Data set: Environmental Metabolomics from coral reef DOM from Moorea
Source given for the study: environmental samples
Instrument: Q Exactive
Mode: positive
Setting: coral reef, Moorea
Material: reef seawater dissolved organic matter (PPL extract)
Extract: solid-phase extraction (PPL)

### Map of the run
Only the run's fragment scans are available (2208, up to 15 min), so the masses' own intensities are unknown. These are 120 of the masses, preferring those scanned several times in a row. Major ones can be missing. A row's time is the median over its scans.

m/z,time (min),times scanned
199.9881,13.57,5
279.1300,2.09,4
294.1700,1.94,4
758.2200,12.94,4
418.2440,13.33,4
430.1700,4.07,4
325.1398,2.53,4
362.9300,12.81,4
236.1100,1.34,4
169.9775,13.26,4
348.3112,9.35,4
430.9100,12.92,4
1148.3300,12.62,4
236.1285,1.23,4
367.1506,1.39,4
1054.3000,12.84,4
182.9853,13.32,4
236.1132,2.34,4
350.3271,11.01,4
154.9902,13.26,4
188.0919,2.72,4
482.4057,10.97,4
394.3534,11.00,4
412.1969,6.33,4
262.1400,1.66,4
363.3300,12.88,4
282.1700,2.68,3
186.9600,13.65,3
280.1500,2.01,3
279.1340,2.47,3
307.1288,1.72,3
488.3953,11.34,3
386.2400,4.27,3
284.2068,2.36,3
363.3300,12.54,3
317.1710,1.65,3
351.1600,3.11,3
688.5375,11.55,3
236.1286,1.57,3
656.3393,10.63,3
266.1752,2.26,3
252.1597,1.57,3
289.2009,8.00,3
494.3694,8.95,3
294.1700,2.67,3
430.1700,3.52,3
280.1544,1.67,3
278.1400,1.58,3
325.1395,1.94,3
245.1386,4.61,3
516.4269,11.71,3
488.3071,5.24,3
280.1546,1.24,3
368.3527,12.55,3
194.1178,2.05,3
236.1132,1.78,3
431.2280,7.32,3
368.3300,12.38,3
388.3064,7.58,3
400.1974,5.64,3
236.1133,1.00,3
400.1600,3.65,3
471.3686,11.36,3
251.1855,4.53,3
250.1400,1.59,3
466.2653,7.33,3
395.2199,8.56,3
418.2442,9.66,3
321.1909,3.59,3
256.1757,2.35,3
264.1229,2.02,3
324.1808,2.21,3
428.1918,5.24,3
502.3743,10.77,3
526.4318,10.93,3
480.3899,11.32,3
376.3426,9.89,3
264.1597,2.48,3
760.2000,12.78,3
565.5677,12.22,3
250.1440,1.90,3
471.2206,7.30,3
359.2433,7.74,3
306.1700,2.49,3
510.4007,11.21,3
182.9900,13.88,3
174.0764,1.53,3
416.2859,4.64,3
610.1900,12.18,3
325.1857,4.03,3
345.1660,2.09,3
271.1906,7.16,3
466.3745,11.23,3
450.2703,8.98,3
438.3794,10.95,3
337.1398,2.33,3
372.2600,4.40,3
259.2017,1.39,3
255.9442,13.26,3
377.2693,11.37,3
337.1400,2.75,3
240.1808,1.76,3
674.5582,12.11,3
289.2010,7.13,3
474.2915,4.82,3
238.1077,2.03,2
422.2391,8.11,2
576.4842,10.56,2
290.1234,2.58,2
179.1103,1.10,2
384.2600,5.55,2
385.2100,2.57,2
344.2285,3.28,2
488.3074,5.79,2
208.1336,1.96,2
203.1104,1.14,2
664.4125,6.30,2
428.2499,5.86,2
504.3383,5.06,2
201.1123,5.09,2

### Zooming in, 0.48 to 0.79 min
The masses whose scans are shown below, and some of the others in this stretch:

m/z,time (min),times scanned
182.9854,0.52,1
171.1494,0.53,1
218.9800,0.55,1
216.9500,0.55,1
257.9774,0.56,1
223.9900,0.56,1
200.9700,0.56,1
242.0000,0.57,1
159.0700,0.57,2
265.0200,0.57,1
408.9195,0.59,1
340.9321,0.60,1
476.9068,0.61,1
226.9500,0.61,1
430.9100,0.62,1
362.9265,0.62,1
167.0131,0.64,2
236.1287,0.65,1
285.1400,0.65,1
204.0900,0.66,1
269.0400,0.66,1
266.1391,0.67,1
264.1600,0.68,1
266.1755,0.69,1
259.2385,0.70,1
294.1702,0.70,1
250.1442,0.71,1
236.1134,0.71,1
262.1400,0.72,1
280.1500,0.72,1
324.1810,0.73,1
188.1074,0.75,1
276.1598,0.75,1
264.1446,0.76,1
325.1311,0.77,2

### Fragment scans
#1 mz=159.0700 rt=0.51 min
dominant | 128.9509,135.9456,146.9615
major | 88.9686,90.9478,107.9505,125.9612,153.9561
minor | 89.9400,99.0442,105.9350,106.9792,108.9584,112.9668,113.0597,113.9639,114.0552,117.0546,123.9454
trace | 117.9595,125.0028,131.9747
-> Likely inorganic or metal-containing ion. A better scan would help confirm this. (p = 0.78)

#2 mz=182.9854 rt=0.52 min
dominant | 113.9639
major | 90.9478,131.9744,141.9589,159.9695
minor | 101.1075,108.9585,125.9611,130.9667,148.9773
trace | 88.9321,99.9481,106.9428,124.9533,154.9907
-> Likely inorganic or metal-containing ion. (p = 0.80)

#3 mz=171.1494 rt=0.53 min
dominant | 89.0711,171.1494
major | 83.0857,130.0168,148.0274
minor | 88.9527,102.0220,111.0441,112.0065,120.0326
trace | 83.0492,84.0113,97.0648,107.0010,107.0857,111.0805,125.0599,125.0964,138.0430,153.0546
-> Likely formula C9H18N2O ([M+H]+, ion C9H19N2O+). (p = 0.90).
Peaks:
  m/z 83.0857 C6H11+ (C3H8N2O lost)
  m/z 89.0711 C3H9N2O+ (C6H10 lost)
  m/z 107.0857 C8H11+
  m/z 125.0964 C8H13O+ (CH6N2 lost)
  m/z 171.1494 precursor

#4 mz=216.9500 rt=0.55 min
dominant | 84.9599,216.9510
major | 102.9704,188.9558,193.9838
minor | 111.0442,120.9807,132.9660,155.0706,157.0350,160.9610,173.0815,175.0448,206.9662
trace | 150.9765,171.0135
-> Likely inorganic or metal-containing ion. (p = 0.80)

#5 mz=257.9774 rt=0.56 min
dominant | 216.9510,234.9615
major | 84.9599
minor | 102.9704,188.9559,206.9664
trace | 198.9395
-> Likely inorganic or metal-containing ion. (p = 0.80)

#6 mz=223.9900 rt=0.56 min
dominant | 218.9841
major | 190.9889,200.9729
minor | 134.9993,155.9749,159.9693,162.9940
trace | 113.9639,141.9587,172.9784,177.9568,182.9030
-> Likely inorganic or metal-containing ion. (p = 0.80)

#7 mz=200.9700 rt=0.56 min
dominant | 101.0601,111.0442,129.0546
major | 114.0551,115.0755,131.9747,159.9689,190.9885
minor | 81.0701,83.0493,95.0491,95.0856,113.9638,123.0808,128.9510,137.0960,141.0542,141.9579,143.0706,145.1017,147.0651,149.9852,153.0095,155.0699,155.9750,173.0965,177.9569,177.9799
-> Reads as iron adduct ion (FeC3H8NO4Na+). A better scan would help confirm this. (p = 0.92)

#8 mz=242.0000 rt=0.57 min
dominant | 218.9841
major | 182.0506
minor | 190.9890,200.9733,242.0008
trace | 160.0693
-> Likely inorganic or metal-containing ion. (p = 0.80)

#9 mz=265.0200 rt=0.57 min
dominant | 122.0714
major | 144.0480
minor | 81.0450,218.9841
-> Likely inorganic or metal-containing ion. A better scan would help confirm this. (p = 0.78)

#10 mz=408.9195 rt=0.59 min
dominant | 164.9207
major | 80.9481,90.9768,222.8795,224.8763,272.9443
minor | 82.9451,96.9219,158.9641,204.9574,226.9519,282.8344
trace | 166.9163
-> Likely inorganic or metal-containing ion. (p = 0.80)

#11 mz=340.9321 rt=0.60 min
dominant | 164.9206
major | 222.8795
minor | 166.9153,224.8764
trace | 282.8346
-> Likely inorganic or metal-containing ion. (p = 0.80)

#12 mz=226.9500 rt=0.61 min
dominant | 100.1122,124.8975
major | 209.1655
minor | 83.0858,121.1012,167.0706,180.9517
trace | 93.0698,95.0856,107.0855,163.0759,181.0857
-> Likely salt cluster ion. A better scan would help confirm this. (p = 0.78)

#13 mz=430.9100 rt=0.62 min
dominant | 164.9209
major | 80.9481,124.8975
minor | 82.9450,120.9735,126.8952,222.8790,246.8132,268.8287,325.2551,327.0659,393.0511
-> Likely salt cluster ion. (p = 0.80)

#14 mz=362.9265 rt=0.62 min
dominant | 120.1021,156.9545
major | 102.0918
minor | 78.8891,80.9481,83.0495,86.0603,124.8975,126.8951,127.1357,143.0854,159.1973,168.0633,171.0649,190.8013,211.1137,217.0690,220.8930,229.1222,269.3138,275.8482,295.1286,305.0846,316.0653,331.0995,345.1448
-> Likely salt cluster ion. A better scan would help confirm this. (p = 0.78)

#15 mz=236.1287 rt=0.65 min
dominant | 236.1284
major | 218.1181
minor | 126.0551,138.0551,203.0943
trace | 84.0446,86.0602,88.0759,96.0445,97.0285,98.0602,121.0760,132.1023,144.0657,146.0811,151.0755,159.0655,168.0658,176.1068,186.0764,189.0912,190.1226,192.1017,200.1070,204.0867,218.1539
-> Ion formula C13H18NO3+; adduct and structure open. (p = 0.99).
Peaks:
  m/z 84.0446 C4H6NO+
  m/z 88.0759 C4H10NO+
  m/z 96.0445 C5H6NO+
  m/z 98.0602 C5H8NO+
  m/z 126.0551 C6H8NO2+
  m/z 138.0551 C7H8NO2+ (C6H10O lost)
  m/z 144.0657 C6H10NO3+ (C7H8 lost)
  m/z 146.0811 C6H12NO3+ (C7H6 lost)
  m/z 151.0755 C9H11O2+ (C4H7NO lost)
  m/z 168.0658 C8H10NO3+ (C5H8 lost)
  m/z 176.1068 C11H14NO+ (C2H4O2 lost)
  m/z 189.0912 C12H13O2+ (CH5NO lost)
  m/z 190.1226 C12H16NO+ (CH2O2 lost)
  m/z 192.1017 C11H14NO2+ (C2H4O lost)
  m/z 203.0943 C12H13NO2+•
  m/z 218.1181 C13H16NO2+ (H2O lost)
  m/z 236.1284 precursor

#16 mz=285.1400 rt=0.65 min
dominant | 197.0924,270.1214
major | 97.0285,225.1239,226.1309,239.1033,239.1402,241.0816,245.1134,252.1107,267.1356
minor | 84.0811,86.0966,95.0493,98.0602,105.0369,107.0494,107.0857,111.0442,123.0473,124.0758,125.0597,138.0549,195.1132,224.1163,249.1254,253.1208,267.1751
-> Fragments with one fitting formula: 124.0758 C7H10NO+, 107.0857 C8H11+, 98.0602 C5H8NO+, 86.0966 C5H12N+, 84.0811 C5H10N+. No formula scored well. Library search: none.

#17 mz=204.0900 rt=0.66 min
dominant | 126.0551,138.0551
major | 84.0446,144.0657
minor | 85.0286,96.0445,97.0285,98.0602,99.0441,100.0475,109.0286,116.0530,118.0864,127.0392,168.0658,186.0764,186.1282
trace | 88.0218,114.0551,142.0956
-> Fragments with one fitting formula: 138.0551 C7H8NO2+, 98.0602 C5H8NO+, 96.0445 C5H6NO+, 84.0446 C4H6NO+. No formula scored well. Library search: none.

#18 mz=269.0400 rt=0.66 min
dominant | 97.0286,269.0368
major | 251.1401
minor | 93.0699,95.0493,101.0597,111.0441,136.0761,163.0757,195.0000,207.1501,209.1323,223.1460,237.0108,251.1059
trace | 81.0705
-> Best ion formula, uncertain: C8H15KNaO6+. Another ion of the same compound would help confirm this. (p = 0.73).
Peaks:
  m/z 93.0699 C7H9+
  m/z 95.0493 C6H7O+
  m/z 97.0286 C5H5O2+
  m/z 101.0597 C5H9O2+
  m/z 111.0441 C6H7O2+

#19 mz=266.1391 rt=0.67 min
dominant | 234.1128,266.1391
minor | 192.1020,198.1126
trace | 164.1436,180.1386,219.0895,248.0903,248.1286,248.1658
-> Best ion formula, uncertain: C14H20NO4+. (p = 0.64).
Peaks:
  m/z 164.1436 C11H18N+
  m/z 192.1020 C11H14NO2+ (C3H6O2 lost)
  m/z 198.1126 C10H16NO3+ (C4H4O lost)
  m/z 234.1128 C13H16NO3+ (CH4O lost)
  m/z 266.1391 precursor

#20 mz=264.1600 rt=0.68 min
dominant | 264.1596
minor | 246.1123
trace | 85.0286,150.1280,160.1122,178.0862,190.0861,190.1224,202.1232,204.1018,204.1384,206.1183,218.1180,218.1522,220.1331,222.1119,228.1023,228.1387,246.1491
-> Ion formula C15H22NO3+; adduct and structure open. (p = 0.95).
Peaks:
  m/z 85.0286 C4H5O2+
  m/z 150.1280 C10H16N+
  m/z 160.1122 C11H14N+
  m/z 178.0862 C10H12NO2+ (C5H10O lost)
  m/z 190.0861 C11H12NO2+ (C4H10O lost)
  m/z 190.1224 C12H16NO+ (C3H6O2 lost)
  m/z 202.1232 C13H16NO+ (C2H6O2 lost)
  m/z 204.1018 C12H14NO2+ (C3H8O lost)
  m/z 204.1384 C13H18NO+ (C2H4O2 lost)
  m/z 206.1183 C12H16NO2+ (C3H6O lost)
  m/z 218.1180 C13H16NO2+ (C2H6O lost)
  m/z 220.1331 C13H18NO2+ (C2H4O lost)
  m/z 222.1119 C12H16NO3+ (C3H6 lost)
  m/z 228.1387 C15H18NO+ (2 H2O lost)
  m/z 246.1491 C15H20NO2+ (H2O lost)
  m/z 264.1596 precursor

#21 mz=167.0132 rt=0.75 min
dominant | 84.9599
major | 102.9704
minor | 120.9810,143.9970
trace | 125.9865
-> Likely inorganic or metal-containing ion. (p = 0.80)

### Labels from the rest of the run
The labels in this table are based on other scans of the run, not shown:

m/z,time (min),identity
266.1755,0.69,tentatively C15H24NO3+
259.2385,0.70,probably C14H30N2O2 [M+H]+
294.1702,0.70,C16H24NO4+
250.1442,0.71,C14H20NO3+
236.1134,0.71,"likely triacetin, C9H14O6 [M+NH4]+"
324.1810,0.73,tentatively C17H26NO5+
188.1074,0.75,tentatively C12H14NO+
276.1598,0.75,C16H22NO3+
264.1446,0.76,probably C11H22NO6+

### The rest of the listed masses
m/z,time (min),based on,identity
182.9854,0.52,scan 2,probably an inorganic or metal-containing ion
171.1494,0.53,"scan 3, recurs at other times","probably C9H18N2O [M+H]+ (perhaps background, or a peak's tail)"
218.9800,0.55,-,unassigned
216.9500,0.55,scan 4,probably an inorganic or metal-containing ion
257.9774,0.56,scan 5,probably an inorganic or metal-containing ion
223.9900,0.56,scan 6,probably an inorganic or metal-containing ion
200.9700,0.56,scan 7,probably an iron adduct ion
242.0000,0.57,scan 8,probably an inorganic or metal-containing ion
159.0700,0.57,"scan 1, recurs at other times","probably an inorganic or metal-containing ion (perhaps background, or a peak's tail)"
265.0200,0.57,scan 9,probably an inorganic or metal-containing ion
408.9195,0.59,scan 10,probably an inorganic or metal-containing ion
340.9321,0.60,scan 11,probably an inorganic or metal-containing ion
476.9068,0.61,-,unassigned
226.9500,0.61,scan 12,probably a salt cluster ion
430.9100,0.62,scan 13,probably a salt cluster ion
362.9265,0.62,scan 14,probably a salt cluster ion
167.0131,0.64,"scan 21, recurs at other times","probably an inorganic or metal-containing ion (perhaps background, or a peak's tail)"
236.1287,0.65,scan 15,C13H18NO3+
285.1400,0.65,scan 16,unassigned
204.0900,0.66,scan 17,unassigned
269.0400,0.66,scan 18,tentatively C8H15KNaO6+
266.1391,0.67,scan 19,tentatively C14H20NO4+
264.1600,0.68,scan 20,C15H22NO3+
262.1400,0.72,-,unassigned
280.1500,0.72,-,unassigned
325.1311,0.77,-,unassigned